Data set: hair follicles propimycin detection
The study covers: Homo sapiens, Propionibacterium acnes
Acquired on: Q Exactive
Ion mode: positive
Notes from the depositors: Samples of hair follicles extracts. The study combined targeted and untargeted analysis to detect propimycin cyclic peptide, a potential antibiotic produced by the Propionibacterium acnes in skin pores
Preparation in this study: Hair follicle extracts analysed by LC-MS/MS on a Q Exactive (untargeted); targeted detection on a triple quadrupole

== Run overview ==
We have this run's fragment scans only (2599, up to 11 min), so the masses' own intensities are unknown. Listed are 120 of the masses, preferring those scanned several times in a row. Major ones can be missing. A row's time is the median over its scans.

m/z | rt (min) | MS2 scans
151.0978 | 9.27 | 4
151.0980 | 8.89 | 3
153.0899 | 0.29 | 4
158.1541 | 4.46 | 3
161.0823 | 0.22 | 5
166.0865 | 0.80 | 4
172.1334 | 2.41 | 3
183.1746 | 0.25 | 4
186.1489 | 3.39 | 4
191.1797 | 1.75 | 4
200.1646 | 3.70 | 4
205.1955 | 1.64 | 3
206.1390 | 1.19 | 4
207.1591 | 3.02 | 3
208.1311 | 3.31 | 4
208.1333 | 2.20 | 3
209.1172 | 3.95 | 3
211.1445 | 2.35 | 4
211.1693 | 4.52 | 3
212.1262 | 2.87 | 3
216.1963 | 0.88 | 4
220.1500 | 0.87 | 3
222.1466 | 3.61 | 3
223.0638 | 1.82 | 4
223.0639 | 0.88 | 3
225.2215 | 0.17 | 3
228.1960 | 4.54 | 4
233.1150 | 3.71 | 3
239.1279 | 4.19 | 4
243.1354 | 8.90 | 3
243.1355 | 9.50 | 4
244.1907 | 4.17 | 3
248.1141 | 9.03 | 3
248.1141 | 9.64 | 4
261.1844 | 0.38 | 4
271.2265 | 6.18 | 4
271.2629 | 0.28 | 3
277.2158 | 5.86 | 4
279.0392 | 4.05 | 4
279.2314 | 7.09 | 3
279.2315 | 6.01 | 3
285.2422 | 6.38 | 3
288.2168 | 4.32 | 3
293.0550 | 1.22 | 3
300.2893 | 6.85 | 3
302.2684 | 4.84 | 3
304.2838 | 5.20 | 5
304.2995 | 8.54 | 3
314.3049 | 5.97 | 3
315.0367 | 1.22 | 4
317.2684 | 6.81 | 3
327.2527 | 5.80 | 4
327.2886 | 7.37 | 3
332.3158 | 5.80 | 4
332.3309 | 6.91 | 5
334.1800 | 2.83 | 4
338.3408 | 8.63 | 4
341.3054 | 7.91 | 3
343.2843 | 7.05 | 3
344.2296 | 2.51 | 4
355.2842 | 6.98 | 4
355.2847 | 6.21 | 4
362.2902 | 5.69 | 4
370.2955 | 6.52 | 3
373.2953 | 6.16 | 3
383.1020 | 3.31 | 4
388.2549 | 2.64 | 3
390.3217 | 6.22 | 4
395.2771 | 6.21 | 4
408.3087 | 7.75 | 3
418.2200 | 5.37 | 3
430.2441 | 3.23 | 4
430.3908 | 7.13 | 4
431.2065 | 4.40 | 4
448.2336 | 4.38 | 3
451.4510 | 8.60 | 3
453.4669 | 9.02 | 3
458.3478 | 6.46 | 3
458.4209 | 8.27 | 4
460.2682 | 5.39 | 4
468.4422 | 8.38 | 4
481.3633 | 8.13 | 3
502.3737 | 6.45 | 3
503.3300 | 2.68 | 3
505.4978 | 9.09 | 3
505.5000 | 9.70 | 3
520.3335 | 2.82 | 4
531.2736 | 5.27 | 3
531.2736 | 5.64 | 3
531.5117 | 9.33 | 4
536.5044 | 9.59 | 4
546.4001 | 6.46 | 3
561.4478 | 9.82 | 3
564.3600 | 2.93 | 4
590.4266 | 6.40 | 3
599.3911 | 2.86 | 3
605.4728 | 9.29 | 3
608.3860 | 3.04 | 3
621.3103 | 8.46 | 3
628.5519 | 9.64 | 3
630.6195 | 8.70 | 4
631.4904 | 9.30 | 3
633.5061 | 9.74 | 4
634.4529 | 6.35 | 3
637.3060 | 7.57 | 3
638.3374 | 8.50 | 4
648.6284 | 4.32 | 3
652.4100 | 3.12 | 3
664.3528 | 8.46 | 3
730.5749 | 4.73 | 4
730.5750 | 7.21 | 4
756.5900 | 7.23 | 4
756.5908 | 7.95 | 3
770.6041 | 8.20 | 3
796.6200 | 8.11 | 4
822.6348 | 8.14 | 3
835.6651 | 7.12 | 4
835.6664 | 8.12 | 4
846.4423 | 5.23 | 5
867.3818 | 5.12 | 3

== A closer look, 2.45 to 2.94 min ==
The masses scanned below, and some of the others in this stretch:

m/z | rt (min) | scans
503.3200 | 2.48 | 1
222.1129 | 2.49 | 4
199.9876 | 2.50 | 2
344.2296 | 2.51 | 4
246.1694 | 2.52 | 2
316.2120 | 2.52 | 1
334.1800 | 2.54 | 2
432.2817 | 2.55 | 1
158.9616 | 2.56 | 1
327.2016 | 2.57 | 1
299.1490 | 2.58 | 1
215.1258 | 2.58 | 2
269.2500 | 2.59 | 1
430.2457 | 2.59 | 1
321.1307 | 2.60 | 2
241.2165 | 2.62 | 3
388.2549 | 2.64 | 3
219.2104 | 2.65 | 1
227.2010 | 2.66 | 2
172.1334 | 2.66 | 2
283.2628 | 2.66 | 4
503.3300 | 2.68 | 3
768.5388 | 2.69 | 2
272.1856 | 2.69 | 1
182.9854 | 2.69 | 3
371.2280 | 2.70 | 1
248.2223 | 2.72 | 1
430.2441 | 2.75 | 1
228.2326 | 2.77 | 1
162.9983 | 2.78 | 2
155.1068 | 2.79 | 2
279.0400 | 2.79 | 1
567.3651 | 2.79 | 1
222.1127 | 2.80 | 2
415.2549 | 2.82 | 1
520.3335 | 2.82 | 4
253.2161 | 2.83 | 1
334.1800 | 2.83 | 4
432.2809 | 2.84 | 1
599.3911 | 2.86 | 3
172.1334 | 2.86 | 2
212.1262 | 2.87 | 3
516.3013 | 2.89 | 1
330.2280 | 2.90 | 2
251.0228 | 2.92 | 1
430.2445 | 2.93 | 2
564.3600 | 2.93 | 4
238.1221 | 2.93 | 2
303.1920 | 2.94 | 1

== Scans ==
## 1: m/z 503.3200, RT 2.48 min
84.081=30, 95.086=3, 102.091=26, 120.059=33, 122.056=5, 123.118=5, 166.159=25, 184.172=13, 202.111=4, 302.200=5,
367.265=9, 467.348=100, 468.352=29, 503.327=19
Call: Low-mass fragments fit 166.159 C11H20N+, 84.081 C5H10N+.

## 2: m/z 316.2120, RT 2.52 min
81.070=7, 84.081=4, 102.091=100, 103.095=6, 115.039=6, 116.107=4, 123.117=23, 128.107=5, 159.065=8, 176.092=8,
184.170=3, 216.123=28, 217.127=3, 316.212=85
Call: Tentatively COC(=O)CCC(=O)OCCN1C(C)(C)CC(O)CC1(C)C or a related isomer (C16H29NO5, [M+H]+).
Assigned peaks: 316.212: precursor; 216.123: C10H18NO4+; 176.092: C7H14NO4+; 159.065: C7H11O4+; 128.107: C7H14NO+; 115.039: C5H7O3+; 102.091: C5H12NO+; 84.081: C5H10N+; 81.070: C6H9+
Candidates for C16H29NO5 [M+H]+, with the chance of each: COC(=O)CCC(=O)OCCN1C(C)(C)CC(O)CC1(C)C, p=0.32; C=C(CC(=O)OC)OOCCN1C(C)(C)CC(O)CC1(C)C, p=0.06; COC(=O)CCC(=O)OCCN1C(C)(C)CCC(O)C1(C)C, p=0.05; COC(=O)CCC(=O)OC1CC(C)(C)N(CCO)C(C)(C)C1 (in silico), p=0.03; other, p=0.54

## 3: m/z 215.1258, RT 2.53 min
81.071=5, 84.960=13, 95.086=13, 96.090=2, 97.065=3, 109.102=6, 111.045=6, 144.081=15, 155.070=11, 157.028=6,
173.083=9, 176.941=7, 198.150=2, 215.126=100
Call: Not annotated.

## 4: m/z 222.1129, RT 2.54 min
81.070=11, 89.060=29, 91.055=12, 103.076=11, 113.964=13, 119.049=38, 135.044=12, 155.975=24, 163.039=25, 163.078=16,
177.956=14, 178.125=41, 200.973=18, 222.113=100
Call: Ion formula C12H16NO3+; adduct and structure open.

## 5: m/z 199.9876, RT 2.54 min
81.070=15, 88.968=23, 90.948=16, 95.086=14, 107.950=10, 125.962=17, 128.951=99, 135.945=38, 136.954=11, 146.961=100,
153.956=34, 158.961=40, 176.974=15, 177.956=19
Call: Likely inorganic or metal-containing ion.

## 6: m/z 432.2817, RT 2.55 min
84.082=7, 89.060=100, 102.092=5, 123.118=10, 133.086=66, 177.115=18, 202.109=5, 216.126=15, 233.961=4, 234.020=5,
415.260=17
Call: [M+NH4]+ of C18H38O10, probably Nonaethylene glycol, OCCOCCOCCOCCOCCOCCOCCOCCOCCO. Class: Organooxygen compounds.
Assigned peaks: 177.115: C11H15NO+•; 133.086: C6H13O3+ from *CCOCCOCCO; 89.060: C4H9O2+ from *CCOCCO
Candidates for C18H38O10 [M+NH4]+, with the chance of each: Nonaethylene glycol, OCCOCCOCCOCCOCCOCCOCCOCCOCCO, p=0.85; other, p=0.15

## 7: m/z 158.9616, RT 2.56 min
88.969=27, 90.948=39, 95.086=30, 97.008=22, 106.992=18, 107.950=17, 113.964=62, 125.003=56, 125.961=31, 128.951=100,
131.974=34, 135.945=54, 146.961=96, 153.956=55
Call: Likely salt cluster ion.

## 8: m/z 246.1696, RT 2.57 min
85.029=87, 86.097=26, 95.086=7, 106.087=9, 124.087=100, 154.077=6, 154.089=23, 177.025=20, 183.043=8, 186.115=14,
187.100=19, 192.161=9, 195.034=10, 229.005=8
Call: Low-mass fragments fit 106.087 C4H12NO2+, 95.086 C7H11+, 86.097 C5H12N+, 85.029 C4H5O2+.

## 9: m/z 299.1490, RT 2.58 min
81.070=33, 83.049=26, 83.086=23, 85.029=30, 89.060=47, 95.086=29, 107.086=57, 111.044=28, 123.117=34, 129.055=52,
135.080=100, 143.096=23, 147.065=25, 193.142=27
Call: Tentative composition C15H23O6+.
Assigned peaks: 147.065: C6H11O4+; 135.080: C9H11O+; 129.055: C6H9O3+; 111.044: C6H7O2+; 107.086: C8H11+; 95.086: C7H11+; 89.060: C4H9O2+; 85.029: C4H5O2+; 83.086: C6H11+; 83.049: C5H7O+; 81.070: C6H9+

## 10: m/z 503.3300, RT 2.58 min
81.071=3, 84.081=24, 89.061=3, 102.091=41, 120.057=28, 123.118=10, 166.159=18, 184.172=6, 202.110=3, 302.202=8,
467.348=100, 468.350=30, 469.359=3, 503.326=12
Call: Low-mass fragments fit 166.159 C11H20N+, 84.081 C5H10N+.

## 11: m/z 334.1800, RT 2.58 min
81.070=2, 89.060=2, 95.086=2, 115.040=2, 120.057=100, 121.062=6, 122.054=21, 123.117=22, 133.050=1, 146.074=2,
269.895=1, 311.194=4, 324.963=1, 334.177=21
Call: C16H29ClNO4+; most likely C16H28ClNO4 as [M+H]+. No structure assigned.
Assigned peaks: 334.177: precursor; 120.057: C5H11ClN+
Candidates for C16H28ClNO4 [M+H]+, with the chance of each: CC1(C)CC(OC(=O)CCCC(=O)O)CC(C)(C)N1CCCl (in silico), p=0.14; other, p=0.86

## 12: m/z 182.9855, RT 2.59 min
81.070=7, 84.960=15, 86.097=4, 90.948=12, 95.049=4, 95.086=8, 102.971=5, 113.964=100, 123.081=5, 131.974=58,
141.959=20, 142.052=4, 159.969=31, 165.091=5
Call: Likely inorganic or metal-containing ion.

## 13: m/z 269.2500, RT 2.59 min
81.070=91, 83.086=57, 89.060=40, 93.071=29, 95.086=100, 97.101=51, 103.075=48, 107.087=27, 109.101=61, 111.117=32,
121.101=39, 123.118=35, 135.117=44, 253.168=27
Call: Unknown.

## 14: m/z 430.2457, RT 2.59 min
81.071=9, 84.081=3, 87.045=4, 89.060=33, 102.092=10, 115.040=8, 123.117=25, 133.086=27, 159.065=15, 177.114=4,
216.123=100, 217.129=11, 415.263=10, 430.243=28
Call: Tentatively COC(=O)CCC(=O)OCCN1C(C)(C)CC(OC(=O)CCC(=O)OC)CC1(C)C (C21H35NO8, [M+H]+).
Assigned peaks: 430.243: precursor; 216.123: C10H18NO4+; 159.065: C7H11O4+; 133.086: C6H13O3+; 115.040: C5H7O3+; 102.092: C5H12NO+; 89.060: C4H9O2+; 81.071: C6H9+
Candidates for C21H35NO8 [M+H]+, with the chance of each: COC(=O)CCC(=O)OCCN1C(C)(C)CC(OC(=O)CCC(=O)OC)CC1(C)C, p=0.65; other, p=0.35

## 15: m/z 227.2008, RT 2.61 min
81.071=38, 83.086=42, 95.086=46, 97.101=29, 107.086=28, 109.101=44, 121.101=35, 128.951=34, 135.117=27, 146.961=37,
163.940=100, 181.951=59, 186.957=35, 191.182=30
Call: Low-mass fragments fit 109.101 C8H13+, 97.101 C7H13+, 95.086 C7H11+, 83.086 C6H11+, 81.071 C6H9+.

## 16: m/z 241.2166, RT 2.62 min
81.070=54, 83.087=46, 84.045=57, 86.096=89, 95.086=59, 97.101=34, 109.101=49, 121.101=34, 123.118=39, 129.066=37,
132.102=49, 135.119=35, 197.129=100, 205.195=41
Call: Losses from the precursor: 2 H2O to 205.195. Low-mass fragments fit 109.101 C8H13+, 97.101 C7H13+, 95.086 C7H11+, 83.087 C6H11+, 81.070 C6H9+.

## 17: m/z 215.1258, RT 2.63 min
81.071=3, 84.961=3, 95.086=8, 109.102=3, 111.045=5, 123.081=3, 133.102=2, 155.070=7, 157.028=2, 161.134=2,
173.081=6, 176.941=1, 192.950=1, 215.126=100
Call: Unknown.

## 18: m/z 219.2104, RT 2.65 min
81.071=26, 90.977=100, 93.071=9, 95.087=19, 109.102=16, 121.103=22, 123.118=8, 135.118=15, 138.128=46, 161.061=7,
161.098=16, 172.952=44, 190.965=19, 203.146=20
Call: Tentative composition C16H27+.

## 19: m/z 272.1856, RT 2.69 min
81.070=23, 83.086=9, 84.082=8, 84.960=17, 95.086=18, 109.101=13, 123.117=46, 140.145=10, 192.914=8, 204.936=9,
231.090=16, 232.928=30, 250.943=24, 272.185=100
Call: C14H26NO4+; most likely C14H25NO4 as [M+H]+. No structure assigned.

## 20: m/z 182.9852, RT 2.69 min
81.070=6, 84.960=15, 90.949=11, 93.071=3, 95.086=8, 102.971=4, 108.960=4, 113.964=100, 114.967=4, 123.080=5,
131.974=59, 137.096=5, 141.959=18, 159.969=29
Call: Likely inorganic or metal-containing ion.

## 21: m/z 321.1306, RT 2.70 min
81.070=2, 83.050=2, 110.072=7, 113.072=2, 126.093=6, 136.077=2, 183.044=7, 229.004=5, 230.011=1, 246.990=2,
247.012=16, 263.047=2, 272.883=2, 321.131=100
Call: Tentative composition C12H26KO7+. This ion alone may not settle the call.

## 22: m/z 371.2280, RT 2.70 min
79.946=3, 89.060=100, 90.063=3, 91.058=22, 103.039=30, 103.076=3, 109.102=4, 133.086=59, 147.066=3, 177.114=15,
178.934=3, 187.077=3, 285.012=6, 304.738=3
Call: [M+H]+ of C16H34O9, probably Octaethylene glycol, OCCOCCOCCOCCOCCOCCOCCOCCO. Class: Organooxygen compounds.
Assigned peaks: 133.086: C6H13O3+ from *CCOCCOCCO; 103.039: C4H7O3+; 89.060: C4H9O2+ from *CCOCCO
Candidates for C16H34O9 [M+H]+, with the chance of each: Octaethylene glycol, OCCOCCOCCOCCOCCOCCOCCOCCO, p=0.88; other, p=0.12

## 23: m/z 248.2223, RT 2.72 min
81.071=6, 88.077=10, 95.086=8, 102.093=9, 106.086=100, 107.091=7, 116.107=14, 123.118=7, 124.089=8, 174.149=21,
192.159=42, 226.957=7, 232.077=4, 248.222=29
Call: Losses from the precursor: C4H8 to 192.159. Candidate ion formulas, none certain: C13H30NO3+, score 0.61. If C13H30NO3+: peaks explained: 192.159 C9H22NO3+, 174.149 C9H20NO2+, 116.107 C6H14NO+, 106.086 C4H12NO2+, 95.086 C7H11+, 88.077 C4H10NO+, 81.071 C6H9+.

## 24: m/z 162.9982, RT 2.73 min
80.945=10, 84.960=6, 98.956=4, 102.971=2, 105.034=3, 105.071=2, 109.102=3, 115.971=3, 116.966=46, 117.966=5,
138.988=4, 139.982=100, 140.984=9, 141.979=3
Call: Likely inorganic or metal-containing ion.

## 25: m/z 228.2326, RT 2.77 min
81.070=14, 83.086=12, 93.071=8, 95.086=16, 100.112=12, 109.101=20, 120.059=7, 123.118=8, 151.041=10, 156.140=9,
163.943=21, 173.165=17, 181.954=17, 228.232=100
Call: Tentative composition C14H30NO+.

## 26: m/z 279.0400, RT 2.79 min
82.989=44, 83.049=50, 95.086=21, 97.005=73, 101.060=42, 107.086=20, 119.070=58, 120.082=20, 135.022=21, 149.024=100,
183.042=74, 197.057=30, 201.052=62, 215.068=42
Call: Low-mass fragments fit 119.070 C5H11O3+, 83.049 C5H7O+.

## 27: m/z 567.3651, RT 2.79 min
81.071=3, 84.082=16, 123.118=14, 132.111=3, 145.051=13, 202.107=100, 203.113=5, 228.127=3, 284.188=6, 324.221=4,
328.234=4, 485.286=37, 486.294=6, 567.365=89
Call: C30H51N2O8+; most likely C30H50N2O8 as [M+H]+. No structure assigned.
Assigned peaks: 567.365: precursor; 485.286: C24H41N2O8+; 202.107: C9H16NO4+; 145.051: C9H7NO+•; 84.082: C5H10N+

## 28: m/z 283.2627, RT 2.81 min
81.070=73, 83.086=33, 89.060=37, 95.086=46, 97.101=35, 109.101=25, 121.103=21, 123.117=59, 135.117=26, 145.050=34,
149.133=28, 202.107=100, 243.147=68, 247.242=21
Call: Losses from the precursor: 2 H2O to 247.242. Low-mass fragments fit 109.101 C8H13+, 97.101 C7H13+, 95.086 C7H11+, 89.060 C4H9O2+, 83.086 C6H11+, 81.070 C6H9+.

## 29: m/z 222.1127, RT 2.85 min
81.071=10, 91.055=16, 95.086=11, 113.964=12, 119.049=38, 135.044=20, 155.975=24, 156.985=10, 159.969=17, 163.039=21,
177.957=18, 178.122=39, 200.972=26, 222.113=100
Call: Tentative composition C12H16NO3+.
Assigned peaks: 222.113: precursor; 178.122: C11H16NO+; 163.039: C9H7O3+; 135.044: C8H7O2+; 119.049: C8H7O+; 95.086: C7H11+; 91.055: C7H7+; 81.071: C6H9+

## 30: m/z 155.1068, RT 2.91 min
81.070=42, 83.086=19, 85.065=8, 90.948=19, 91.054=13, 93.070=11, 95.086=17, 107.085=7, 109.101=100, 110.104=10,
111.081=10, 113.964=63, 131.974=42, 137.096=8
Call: C9H15O2+; most likely C9H14O2 as [M+H]+. No structure assigned.
Assigned peaks: 137.096: C9H13O+; 111.081: C7H11O+; 109.101: C8H13+; 107.085: C8H11+; 95.086: C7H11+; 93.070: C7H9+; 91.054: C7H7+; 85.065: C5H9O+; 83.086: C6H11+; 81.070: C6H9+
Candidates for C9H14O2 [M+H]+, with the chance of each: 3-ethyl-2-ethylidenepentanedial, CC=C(C=O)C(CC)CC=O, p=0.06; 5,5-dimethyl-3-methylideneoxepan-2-one, C=C1CC(C)(C)CCOC1=O, p=0.03; 3-methylidene-4-propan-2-yloxan-2-one, C=C1C(=O)OCCC1C(C)C, p=0.03; other, p=0.88

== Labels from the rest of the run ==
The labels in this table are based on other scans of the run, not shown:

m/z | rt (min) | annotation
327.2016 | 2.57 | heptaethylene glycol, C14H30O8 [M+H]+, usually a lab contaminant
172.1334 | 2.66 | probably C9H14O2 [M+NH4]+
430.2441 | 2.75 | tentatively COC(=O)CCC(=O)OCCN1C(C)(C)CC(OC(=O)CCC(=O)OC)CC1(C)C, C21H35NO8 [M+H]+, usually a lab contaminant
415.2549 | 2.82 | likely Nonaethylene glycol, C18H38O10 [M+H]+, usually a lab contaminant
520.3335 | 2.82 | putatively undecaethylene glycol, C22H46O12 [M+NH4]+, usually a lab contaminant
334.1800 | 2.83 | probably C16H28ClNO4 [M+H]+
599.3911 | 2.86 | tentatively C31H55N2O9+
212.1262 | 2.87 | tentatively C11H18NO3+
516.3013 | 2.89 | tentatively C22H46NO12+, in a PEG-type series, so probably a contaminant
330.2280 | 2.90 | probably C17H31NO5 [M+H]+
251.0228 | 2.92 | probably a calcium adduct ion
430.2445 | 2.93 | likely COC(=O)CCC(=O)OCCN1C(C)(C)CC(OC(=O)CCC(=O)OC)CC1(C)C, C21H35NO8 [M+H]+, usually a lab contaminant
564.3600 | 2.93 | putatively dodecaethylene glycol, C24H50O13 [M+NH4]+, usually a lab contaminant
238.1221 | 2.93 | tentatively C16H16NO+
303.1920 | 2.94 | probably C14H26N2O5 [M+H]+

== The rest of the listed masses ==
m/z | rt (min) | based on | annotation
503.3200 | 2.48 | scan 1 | not assigned
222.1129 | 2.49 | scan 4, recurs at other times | probably C12H16NO3+ (perhaps background, or a peak's tail)
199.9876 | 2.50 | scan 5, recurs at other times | probably an inorganic or metal-containing ion (perhaps background, or a peak's tail)
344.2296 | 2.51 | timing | probably [M+NH4]+ of the molecule that gives 327.2016 (heptaethylene glycol), usually a lab contaminant
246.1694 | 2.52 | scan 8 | not assigned
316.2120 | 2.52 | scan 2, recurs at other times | tentatively COC(=O)CCC(=O)OCCN1C(C)(C)CC(O)CC1(C)C or an isomer, C16H29NO5 [M+H]+, usually a lab contaminant (perhaps background, or a peak's tail)
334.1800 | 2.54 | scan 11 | probably C16H28ClNO4 [M+H]+
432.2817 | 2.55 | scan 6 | likely Nonaethylene glycol, C18H38O10 [M+NH4]+, usually a lab contaminant
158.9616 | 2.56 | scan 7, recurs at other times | probably a salt cluster ion (perhaps background, or a peak's tail)
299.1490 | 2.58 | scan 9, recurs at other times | tentatively C15H23O6+ (perhaps background, or a peak's tail)
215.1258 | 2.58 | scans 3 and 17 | not assigned
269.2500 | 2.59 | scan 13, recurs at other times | not assigned (perhaps background, or a peak's tail)
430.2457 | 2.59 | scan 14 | tentatively COC(=O)CCC(=O)OCCN1C(C)(C)CC(OC(=O)CCC(=O)OC)CC1(C)C, C21H35NO8 [M+H]+, usually a lab contaminant
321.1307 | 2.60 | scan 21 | tentatively C12H26KO7+
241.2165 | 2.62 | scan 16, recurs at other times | not assigned (perhaps background, or a peak's tail)
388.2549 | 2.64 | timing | probably [M+NH4]+ of the molecule that gives 371.2280 (likely Octaethylene glycol), usually a lab contaminant
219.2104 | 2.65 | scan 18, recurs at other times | tentatively C16H27+ (perhaps background, or a peak's tail)
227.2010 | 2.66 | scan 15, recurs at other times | not assigned (perhaps background, or a peak's tail)
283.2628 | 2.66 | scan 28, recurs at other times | not assigned (perhaps background, or a peak's tail)
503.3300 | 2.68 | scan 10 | not assigned
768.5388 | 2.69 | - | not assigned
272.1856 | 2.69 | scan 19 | probably C14H25NO4 [M+H]+
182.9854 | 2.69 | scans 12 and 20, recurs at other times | probably an inorganic or metal-containing ion (perhaps background, or a peak's tail)
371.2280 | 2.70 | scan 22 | likely Octaethylene glycol, C16H34O9 [M+H]+, usually a lab contaminant
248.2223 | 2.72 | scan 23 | not assigned
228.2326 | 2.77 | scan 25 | tentatively C14H30NO+
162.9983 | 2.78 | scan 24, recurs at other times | probably an inorganic or metal-containing ion (perhaps background, or a peak's tail)
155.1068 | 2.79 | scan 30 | probably C9H14O2 [M+H]+
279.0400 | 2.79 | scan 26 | not assigned
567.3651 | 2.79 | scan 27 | probably C30H50N2O8 [M+H]+
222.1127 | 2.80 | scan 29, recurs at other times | tentatively C12H16NO3+ (perhaps background, or a peak's tail)
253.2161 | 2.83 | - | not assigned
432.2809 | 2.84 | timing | probably [M+NH4]+ of the molecule that gives 415.2549 (likely Nonaethylene glycol), usually a lab contaminant
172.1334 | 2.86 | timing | probably [M+NH4]+ of the molecule that gives 155.1068 (C9H14O2)

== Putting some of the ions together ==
- At 2.57 min, 2 masses probably come from one molecule, heptaethylene glycol (C14H30O8), usually a lab contaminant: 327.2016 [M+H]+ and 344.2296 [M+NH4]+.
- At 2.70 min, 2 masses probably come from one molecule, likely Octaethylene glycol (C16H34O9), usually a lab contaminant: 371.2280 [M+H]+ and 388.2549 [M+NH4]+.
- At 2.79 min, 2 masses probably come from one molecule, C9H14O2: 155.1068 [M+H]+ and 172.1334 [M+NH4]+.
- At 2.82 min, 2 masses probably come from one molecule, likely Nonaethylene glycol (C18H38O10), usually a lab contaminant: 415.2549 [M+H]+ and 432.2809 [M+NH4]+.